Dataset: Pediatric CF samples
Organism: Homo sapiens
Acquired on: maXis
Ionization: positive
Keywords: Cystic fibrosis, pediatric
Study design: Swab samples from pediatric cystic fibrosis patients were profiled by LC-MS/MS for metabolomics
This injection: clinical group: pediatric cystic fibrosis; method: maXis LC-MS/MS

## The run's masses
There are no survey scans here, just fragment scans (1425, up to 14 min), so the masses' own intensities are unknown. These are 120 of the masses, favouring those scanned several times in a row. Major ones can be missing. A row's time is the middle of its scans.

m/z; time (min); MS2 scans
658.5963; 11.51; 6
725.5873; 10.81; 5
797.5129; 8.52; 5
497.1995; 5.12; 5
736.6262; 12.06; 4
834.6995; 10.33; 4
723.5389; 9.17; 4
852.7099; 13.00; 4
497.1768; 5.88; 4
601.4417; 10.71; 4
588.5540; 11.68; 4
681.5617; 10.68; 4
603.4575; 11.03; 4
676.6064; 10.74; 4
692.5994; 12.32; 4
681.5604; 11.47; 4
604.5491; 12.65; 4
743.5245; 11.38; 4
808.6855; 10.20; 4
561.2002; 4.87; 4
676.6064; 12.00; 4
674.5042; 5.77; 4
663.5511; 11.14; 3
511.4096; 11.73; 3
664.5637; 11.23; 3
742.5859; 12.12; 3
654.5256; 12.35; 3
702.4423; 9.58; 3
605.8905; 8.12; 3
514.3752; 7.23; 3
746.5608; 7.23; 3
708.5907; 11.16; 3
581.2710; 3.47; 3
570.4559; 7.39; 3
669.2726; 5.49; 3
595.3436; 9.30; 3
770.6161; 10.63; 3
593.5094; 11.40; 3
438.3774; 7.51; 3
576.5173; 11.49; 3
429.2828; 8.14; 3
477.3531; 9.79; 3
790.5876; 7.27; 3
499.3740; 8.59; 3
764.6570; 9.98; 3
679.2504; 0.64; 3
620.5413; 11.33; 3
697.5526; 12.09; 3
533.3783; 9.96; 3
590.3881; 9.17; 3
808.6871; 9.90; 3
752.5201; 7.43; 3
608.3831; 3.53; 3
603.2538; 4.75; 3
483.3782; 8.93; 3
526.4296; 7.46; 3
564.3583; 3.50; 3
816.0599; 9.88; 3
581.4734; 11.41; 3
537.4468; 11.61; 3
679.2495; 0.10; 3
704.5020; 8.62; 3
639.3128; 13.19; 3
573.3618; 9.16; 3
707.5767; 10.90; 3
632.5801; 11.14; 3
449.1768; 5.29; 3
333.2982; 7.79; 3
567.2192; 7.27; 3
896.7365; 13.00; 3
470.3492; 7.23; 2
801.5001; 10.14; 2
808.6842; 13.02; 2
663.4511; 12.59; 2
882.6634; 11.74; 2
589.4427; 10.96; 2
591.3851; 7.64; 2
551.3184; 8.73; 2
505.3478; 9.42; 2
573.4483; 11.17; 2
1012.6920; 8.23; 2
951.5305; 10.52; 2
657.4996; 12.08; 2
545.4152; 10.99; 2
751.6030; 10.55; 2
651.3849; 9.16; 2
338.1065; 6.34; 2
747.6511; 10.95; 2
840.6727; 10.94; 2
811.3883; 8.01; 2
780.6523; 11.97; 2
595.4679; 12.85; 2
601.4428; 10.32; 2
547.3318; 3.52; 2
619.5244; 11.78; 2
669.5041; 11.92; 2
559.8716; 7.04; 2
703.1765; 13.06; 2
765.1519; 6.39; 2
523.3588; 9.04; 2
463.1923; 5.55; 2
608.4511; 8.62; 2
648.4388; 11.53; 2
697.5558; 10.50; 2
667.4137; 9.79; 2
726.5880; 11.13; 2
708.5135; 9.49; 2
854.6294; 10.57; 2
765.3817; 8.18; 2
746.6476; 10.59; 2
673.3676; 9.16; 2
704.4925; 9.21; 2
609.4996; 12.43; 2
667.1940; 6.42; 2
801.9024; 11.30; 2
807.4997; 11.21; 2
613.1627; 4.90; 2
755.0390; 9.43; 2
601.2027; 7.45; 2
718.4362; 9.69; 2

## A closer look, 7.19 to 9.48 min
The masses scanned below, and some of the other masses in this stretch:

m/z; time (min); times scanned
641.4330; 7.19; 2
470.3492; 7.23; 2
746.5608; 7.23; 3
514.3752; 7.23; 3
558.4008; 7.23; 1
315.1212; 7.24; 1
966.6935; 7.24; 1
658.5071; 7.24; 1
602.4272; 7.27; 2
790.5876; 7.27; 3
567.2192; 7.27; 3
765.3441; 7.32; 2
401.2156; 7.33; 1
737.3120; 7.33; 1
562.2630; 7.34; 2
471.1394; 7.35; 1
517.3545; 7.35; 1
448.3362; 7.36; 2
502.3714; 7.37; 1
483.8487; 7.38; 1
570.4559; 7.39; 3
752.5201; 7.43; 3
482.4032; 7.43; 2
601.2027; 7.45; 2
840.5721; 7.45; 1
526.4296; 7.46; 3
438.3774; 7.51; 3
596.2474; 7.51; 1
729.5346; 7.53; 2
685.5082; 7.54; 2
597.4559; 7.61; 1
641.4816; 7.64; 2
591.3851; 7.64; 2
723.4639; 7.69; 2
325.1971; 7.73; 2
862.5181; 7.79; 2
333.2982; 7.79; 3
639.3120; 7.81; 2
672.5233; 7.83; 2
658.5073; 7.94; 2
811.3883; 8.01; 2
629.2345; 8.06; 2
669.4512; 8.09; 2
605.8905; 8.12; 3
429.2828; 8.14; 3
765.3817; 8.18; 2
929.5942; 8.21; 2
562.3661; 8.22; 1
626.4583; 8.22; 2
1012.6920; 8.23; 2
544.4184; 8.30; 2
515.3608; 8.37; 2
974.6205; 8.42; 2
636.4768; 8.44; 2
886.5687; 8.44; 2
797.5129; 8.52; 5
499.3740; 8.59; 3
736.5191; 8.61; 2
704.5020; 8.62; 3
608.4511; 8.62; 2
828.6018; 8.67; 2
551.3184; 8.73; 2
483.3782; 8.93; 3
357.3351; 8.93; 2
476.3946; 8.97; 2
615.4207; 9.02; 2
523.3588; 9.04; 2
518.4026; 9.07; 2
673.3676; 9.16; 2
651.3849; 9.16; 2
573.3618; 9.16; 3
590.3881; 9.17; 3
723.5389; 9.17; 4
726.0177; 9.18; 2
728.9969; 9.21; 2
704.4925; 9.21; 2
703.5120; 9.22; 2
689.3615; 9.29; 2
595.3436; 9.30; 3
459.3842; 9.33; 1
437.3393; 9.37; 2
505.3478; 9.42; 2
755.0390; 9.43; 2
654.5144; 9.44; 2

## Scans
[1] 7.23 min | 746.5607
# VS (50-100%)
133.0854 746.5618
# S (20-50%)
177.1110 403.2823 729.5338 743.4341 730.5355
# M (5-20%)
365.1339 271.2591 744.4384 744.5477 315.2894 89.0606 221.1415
Ion C37H80NO13+, likely [M+NH4]+ of C37H76O13; structure open. A better scan would help confirm this. (p = 0.79).
Peak formulas, by exact mass:
  m/z 133.0854 C6H13O3+
  m/z 177.1110 C8H17O4+
  m/z 221.1415 C13H19NO2+•
  m/z 315.2894 C19H39O3+
  m/z 403.2823 C25H39O4+
  m/z 729.5338 C37H77O13+ (NH3 lost)
  m/z 746.5618 C37H80NO13+ (precursor)
Candidates for C37H76O13 [M+NH4]+, with the chance of each:
  0.32 CCCCCCCCCCCCCOCCOCCOCCOCCOCCOCCOCCOCCOCCOCCOCCOCCO
  0.04 CC(C)CCCCCCCCCCOCCOCCOCCOCCOCCOCCOCCOCCOCCOCCOCCOCCO
  0.03 CCCCCCCOCCOCCOCCOCCOCCOCCOCCOCCOCCOCCOCCOCCOCCCCCC
  0.61 something else

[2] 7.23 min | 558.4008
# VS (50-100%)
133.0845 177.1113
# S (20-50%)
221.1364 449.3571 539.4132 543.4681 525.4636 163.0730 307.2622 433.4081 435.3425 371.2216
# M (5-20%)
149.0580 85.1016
Fragments with one fitting formula: 85.1016 C6H13+.

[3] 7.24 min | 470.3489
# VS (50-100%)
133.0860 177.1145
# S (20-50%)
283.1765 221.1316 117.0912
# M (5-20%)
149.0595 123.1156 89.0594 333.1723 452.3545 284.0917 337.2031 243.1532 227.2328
Fragments with one fitting formula: 133.0860 C6H13O3+, 123.1156 C9H15+, 117.0912 C6H13O2+, 89.0594 C4H9O2+.

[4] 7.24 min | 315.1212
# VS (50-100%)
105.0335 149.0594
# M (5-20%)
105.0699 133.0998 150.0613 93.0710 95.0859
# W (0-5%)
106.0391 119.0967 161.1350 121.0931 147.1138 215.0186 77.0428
[M+H]+ of C18H18O5; best candidate, uncertain: Diethylene glycol dibenzoate, O=C(OCCOCCOC(=O)c1ccccc1)c1ccccc1. A better scan would help confirm this. (p = 0.68).
Peak formulas, by exact mass:
  m/z 95.0859 C7H11+
  m/z 105.0335 C7H5O+
  m/z 105.0699 C8H9+
  m/z 133.0998 C10H13+
  m/z 149.0594 C9H9O2+
Candidates for C18H18O5 [M+H]+, with the chance of each:
  0.68 Diethylene glycol dibenzoate, O=C(OCCOCCOC(=O)c1ccccc1)c1ccccc1
  0.32 something else

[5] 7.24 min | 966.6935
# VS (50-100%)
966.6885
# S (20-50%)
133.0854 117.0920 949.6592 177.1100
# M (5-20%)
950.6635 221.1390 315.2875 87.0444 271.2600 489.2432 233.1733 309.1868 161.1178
Fragments with one fitting formula: 87.0444 C4H7O2+.

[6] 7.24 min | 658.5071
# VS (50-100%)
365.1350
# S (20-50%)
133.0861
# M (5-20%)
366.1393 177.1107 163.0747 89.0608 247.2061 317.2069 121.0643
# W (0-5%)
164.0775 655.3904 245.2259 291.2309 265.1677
Best ion formula, uncertain: C33H72NO11+. A better scan would help confirm this. Some main peaks are unassigned, so the spectrum may be mixed.

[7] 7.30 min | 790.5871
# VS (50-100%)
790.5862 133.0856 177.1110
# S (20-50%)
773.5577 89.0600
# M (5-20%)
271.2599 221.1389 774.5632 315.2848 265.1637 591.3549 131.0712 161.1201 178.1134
Best ion formula, uncertain: C39H84NO14+. (p = 0.67).
Peak formulas, by exact mass:
  m/z 89.0600 C4H9O2+
  m/z 133.0856 C6H13O3+
  m/z 161.1201 C11H15N+•
  m/z 177.1110 C8H17O4+
  m/z 221.1389 C10H21O5+
  m/z 265.1637 C12H25O6+
  m/z 591.3549 C26H55O14+
  m/z 773.5577 C39H81O14+ (NH3 lost)
  m/z 790.5862 C39H84NO14+ (precursor)
Candidates for C39H80O14 [M+NH4]+, with the chance of each:
  0.22 CCCCCCCCCCCCCOCCOCCOCCOCCOCCOCCOCCOCCOCCOCCOCCOCCOCCO
  0.04 CC(C)CCCCCCCCCCOCCOCCOCCOCCOCCOCCOCCOCCOCCOCCOCCOCCOCCO
  0.74 something else

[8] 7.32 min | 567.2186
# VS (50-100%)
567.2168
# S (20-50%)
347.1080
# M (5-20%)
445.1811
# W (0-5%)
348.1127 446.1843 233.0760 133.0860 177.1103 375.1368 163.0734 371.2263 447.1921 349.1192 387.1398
Ion C29H36NaO10+, likely [M+Na]+ of C29H36O10; structure open. (p = 0.83).
Peak formulas, by exact mass:
  m/z 133.0860 C6H13O3+
  m/z 163.0734 C8H12NaO2+
  m/z 347.1080 C16H20NaO7+
  m/z 445.1811 C22H30NaO8+
  m/z 567.2168 C29H36NaO10+ (precursor)

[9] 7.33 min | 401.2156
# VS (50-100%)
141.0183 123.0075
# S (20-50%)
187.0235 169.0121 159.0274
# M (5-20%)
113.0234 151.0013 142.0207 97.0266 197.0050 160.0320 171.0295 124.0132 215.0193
Ion C20H33O8+, likely [M+H]+ of C20H32O8; structure open. (p = 0.89).
Peak formulas, by exact mass:
  m/z 113.0234 C5H5O3+
  m/z 141.0183 C6H5O4+
  m/z 159.0274 C6H7O5+
  m/z 169.0121 C7H5O5+
  m/z 187.0235 C7H7O6+

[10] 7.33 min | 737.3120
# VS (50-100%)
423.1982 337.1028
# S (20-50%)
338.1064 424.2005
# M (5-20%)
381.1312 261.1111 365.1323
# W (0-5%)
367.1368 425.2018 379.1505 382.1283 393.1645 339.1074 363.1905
Tentative formulas, best first: C38H50NaO13+, score 0.22.

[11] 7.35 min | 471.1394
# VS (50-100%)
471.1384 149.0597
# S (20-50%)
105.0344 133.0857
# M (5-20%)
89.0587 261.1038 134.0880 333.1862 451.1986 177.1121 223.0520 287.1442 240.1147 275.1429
Ion C23H28KO8+, likely [M+K]+ of C23H28O8; structure open. A better scan would help confirm this. (p = 0.81).
Peak formulas, by exact mass:
  m/z 89.0587 C4H9O2+
  m/z 133.0857 C6H13O3+
  m/z 149.0597 C9H9O2+
  m/z 177.1121 C8H17O4+
  m/z 223.0520 C13H12KO+
  m/z 240.1147 C16H16O2+•
  m/z 261.1038 C17H18K+
  m/z 275.1429 C20H19O+
  m/z 471.1384 C23H28KO8+ (precursor)

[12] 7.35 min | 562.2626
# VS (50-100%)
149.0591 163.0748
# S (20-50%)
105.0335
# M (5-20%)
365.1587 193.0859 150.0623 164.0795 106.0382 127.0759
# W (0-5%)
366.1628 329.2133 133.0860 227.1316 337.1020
Elutes with scan 8, and together they fit one molecule, C29H36O10, as [M+Na]+ there and [M+NH4]+ here. So this ion is probably C29H40NO10+.
Peak formulas, by exact mass:
  m/z 105.0335 C7H5O+
  m/z 127.0759 C7H11O2+
  m/z 149.0591 C9H9O2+
  m/z 163.0748 C10H11O2+
  m/z 193.0859 C11H13O3+
  m/z 365.1587 C19H25O7+

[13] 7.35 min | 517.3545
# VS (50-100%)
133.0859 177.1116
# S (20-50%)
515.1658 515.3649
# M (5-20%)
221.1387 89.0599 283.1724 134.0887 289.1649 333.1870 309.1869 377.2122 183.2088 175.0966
Fragments with one fitting formula: 133.0859 C6H13O3+, 89.0599 C4H9O2+.

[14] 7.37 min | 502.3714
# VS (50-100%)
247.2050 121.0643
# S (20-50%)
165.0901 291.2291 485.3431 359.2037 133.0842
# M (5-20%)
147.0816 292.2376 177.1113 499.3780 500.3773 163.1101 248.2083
Ion formula C27H52NO7+; adduct and structure open. A better scan would help confirm this. (p = 0.91).
Peak formulas, by exact mass:
  m/z 121.0643 C8H9O+
  m/z 165.0901 C10H13O2+
  m/z 247.2050 C17H27O+
  m/z 292.2376 C19H32O2+•
  m/z 359.2037 C18H31O7+
Candidates for C27H48O7 [M+NH4]+, with the chance of each:
  0.31 CCCCCCCCCc1ccc(OCCOCCOCCOCCOCCOCCO)cc1
  0.18 CCCCCCCCCc1ccccc1OCCOCCOCCOCCOCCOCCO
  0.51 something else

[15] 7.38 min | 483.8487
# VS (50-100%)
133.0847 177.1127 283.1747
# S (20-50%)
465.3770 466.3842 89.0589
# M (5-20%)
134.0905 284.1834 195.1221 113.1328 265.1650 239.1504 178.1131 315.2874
Fragments with one fitting formula: 113.1328 C8H17+, 89.0589 C4H9O2+.

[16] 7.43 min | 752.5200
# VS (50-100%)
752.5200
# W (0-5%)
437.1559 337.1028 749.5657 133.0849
Best ion formula, uncertain: C42H75NO8P+. A better scan would help confirm this.

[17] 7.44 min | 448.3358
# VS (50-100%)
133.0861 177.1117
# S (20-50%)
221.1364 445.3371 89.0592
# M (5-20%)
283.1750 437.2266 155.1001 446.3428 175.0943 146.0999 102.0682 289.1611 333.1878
Fragments with one fitting formula: 133.0861 C6H13O3+, 89.0592 C4H9O2+.

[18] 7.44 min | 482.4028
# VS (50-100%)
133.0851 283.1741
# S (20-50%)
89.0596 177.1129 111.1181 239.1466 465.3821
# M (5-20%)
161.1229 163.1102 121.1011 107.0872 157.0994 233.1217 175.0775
Ion formula C25H56NO7+; adduct and structure open. A better scan would help confirm this.

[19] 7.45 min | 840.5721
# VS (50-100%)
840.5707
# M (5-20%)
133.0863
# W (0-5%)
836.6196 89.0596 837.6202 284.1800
Best ion formula, uncertain: C46H83NO10P+. A better scan would help confirm this. (p = 0.74)

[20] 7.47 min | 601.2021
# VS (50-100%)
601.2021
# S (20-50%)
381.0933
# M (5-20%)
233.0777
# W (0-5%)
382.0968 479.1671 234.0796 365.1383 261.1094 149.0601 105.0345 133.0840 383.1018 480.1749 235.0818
Best ion formula, uncertain: C32H34NaO10+. A better scan would help confirm this. (p = 0.81).
Peak formulas, by exact mass:
  m/z 149.0601 C9H9O2+
  m/z 233.0777 C11H14NaO4+
  m/z 261.1094 C13H18NaO4+
  m/z 365.1383 C22H21O5+
  m/z 381.0933 C19H18NaO7+
  m/z 601.2021 C32H34NaO10+ (precursor)

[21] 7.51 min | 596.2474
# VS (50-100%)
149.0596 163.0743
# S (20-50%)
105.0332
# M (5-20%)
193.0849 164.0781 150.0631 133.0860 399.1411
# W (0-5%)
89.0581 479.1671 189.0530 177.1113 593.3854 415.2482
Ion C32H38NO10+, likely [M+NH4]+ of C32H34O10; structure open. (p = 0.90).
Peak formulas, by exact mass:
  m/z 105.0332 C7H5O+
  m/z 133.0860 C6H13O3+
  m/z 149.0596 C9H9O2+
  m/z 163.0743 C10H11O2+
  m/z 193.0849 C11H13O3+
  m/z 399.1411 C22H23O7+

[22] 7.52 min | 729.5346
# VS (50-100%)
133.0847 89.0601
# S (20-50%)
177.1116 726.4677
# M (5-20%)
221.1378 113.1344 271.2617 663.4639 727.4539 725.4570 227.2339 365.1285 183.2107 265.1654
Ion C37H77O13+, likely [M+H]+ of C37H76O13; structure open. (p = 0.74).
Peak formulas, by exact mass:
  m/z 89.0601 C4H9O2+
  m/z 133.0847 C6H13O3+
  m/z 177.1116 C8H17O4+
  m/z 183.2107 C13H27+
  m/z 221.1378 C10H21O5+
  m/z 271.2617 C17H35O2+
  m/z 365.1285 C11H25O13+
  m/z 663.4639 C35H67O11+
Candidates for C37H76O13 [M+H]+, with the chance of each:
  0.14 CCCCCCCCCCCCCOCCOCCOCCOCCOCCOCCOCCOCCOCCOCCOCCOCCO
  0.86 something else

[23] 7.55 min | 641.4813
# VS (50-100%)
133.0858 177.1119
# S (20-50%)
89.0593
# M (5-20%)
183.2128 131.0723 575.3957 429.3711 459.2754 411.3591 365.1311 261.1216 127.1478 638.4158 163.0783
Ion C33H69O11+, likely [M+H]+ of C33H68O11; structure open. (p = 0.74).
Peak formulas, by exact mass:
  m/z 89.0593 C4H9O2+
  m/z 127.1478 C9H19+
  m/z 133.0858 C6H13O3+
  m/z 177.1119 C8H17O4+
Candidates for C33H68O11 [M+H]+, with the chance of each:
  0.29 C13-Alcohol-10-ethoxylate, CCCCCCCCCCCCCOCCOCCOCCOCCOCCOCCOCCOCCOCCOCCO
  0.71 something else

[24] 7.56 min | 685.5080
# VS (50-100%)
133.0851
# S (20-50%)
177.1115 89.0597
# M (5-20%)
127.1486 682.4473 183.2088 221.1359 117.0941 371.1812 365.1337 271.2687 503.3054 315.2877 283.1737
Best ion formula, uncertain: C35H73O12+. (p = 0.54).
Peak formulas, by exact mass:
  m/z 89.0597 C4H9O2+
  m/z 127.1486 C9H19+
  m/z 133.0851 C6H13O3+
  m/z 177.1115 C8H17O4+
  m/z 283.1737 C12H27O7+
  m/z 315.2877 C19H39O3+
  m/z 503.3054 C22H47O12+
Candidates for C35H72O12 [M+H]+, with the chance of each:
  0.38 CCCCCCCCCCCCCOCCOCCOCCOCCOCCOCCOCCOCCOCCOCCOCCO
  0.03 CC(C)CCCCCCCCCCOCCOCCOCCOCCOCCOCCOCCOCCOCCOCCOCCO
  0.59 something else

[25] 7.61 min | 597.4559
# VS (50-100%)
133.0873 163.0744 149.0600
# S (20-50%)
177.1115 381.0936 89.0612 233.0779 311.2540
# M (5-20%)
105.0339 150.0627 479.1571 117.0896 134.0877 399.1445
Best ion formula, uncertain: C31H65O10+.

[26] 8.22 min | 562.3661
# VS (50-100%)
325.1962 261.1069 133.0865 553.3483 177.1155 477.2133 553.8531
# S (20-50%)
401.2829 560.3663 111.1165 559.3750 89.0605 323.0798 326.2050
Fragments with one fitting formula: 111.1165 C8H15+.

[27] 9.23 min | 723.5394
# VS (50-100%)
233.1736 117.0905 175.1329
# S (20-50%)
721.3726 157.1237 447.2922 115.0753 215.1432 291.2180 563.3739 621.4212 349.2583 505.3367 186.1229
Fragments with one fitting formula: 115.0753 C6H11O2+.

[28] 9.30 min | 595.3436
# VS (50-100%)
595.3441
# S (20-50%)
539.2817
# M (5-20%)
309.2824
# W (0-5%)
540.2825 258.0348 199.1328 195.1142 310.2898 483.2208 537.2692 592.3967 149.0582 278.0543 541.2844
Losses from the precursor: C4H8 to 539.2817.

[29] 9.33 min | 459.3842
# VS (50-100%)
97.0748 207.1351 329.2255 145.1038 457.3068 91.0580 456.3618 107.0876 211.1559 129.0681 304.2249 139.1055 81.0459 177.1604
Best ion formula, uncertain: C30H51O3+. A better scan would help confirm this.

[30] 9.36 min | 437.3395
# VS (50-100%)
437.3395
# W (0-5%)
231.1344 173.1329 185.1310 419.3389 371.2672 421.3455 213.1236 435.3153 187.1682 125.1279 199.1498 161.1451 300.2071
Best ion formula, uncertain: C30H45O2+. A better scan would help confirm this.

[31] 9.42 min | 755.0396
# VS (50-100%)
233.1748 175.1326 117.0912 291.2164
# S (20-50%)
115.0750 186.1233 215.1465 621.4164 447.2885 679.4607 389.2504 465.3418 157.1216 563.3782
Fragments with one fitting formula: 117.0912 C6H13O2+, 115.0750 C6H11O2+.

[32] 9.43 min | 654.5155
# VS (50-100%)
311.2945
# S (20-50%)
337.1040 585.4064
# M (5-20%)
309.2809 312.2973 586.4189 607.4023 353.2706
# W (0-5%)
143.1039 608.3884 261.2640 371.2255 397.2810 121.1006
Best ion formula, uncertain: C34H72NO10+. A better scan would help confirm this. (p = 0.72).
Peak formulas, by exact mass:
  m/z 311.2945 C20H39O2+
Candidates for C34H68O10 [M+NH4]+, with the chance of each:
  0.24 CCCCCCCCCCCCCCCCCC(=O)OCCOCCOCCOCCOCCOCCOCCOCCO
  0.76 something else

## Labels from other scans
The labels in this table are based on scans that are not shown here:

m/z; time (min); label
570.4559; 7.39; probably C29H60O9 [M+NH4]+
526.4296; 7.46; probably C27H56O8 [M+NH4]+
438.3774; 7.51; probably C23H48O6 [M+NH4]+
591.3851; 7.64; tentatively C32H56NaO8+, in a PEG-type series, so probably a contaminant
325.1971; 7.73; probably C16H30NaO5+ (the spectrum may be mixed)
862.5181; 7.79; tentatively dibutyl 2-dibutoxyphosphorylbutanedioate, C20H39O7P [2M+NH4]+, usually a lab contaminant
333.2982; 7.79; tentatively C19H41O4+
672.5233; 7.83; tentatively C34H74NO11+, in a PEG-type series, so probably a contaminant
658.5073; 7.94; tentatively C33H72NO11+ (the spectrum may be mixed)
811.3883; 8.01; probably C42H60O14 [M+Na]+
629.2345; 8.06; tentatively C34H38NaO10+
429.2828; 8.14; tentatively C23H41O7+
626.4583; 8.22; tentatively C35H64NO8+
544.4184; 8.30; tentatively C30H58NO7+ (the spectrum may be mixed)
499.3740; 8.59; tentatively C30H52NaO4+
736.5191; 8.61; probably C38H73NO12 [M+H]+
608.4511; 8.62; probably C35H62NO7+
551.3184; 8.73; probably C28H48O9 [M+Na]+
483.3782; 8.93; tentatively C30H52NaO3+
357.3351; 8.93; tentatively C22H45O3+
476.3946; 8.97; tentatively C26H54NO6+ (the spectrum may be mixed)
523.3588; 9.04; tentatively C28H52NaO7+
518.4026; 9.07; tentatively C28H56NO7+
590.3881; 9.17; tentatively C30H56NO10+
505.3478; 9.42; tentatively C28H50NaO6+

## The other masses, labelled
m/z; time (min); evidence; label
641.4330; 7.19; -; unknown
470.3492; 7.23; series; likely an ethoxylated polymer, in a series with steps of C2H4O
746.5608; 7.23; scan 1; probably C37H76O13 [M+NH4]+
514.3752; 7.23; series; likely an ethoxylated polymer, in a series with steps of C2H4O
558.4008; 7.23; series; likely an ethoxylated polymer, in a series with steps of C2H4O
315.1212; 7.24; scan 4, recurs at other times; tentatively Diethylene glycol dibenzoate, C18H18O5 [M+H]+, usually a lab contaminant (perhaps background, or a peak's tail)
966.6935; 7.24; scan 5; unknown
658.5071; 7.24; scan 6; tentatively C33H72NO11+ (the spectrum may be mixed)
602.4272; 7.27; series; likely an ethoxylated polymer, in a series with steps of C2H4O
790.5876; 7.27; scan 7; tentatively C39H84NO14+
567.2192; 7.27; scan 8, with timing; probably [M+Na]+ of the molecule that gives 562.2630 (C29H36O10)
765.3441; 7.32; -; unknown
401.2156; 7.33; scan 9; probably C20H32O8 [M+H]+
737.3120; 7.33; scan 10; unknown
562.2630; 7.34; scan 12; probably C29H36O10 [M+NH4]+
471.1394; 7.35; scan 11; probably C23H28O8 [M+K]+
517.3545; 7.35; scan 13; unknown
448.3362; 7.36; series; likely an ethoxylated polymer, in a series with steps of C2H4O
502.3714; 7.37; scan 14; probably C27H52NO7+
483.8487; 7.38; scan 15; unknown
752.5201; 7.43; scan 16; tentatively C42H75NO8P+
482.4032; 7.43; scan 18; probably C25H56NO7+
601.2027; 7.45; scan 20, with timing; probably [M+Na]+ of the molecule that gives 596.2474 (C32H34O10)
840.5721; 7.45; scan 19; tentatively C46H83NO10P+
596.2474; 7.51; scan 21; probably C32H34O10 [M+NH4]+
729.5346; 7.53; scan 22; probably C37H76O13 [M+H]+
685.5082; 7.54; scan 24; tentatively C35H73O12+
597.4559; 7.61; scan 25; tentatively C31H65O10+
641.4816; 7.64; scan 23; probably C33H68O11 [M+H]+
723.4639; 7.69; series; likely an ethoxylated polymer, in a series with steps of C2H4O
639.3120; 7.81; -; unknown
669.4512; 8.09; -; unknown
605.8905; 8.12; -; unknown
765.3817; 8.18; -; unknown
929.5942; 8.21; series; likely an ethoxylated polymer, in a series with steps of C2H4O
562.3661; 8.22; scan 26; unknown
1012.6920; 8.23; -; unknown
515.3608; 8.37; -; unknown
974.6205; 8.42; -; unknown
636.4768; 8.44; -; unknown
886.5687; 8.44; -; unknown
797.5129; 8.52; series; likely an ethoxylated polymer, in a series with steps of C2H4O
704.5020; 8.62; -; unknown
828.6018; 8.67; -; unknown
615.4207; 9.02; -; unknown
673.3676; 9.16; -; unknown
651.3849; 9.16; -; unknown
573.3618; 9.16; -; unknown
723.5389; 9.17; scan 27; unknown
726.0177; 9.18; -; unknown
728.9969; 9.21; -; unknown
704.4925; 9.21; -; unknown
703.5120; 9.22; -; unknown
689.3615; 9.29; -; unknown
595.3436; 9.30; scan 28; unknown
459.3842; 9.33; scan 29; tentatively C30H51O3+
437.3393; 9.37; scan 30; tentatively C30H45O2+
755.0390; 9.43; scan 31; unknown
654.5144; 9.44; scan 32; tentatively C34H72NO10+

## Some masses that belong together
- At 7.34 min, 2 masses probably come from one molecule, C29H36O10: 562.2630 [M+NH4]+ and 567.2192 [M+Na]+.
- At 7.51 min, 2 masses probably come from one molecule, C32H34O10: 596.2474 [M+NH4]+ and 601.2027 [M+Na]+.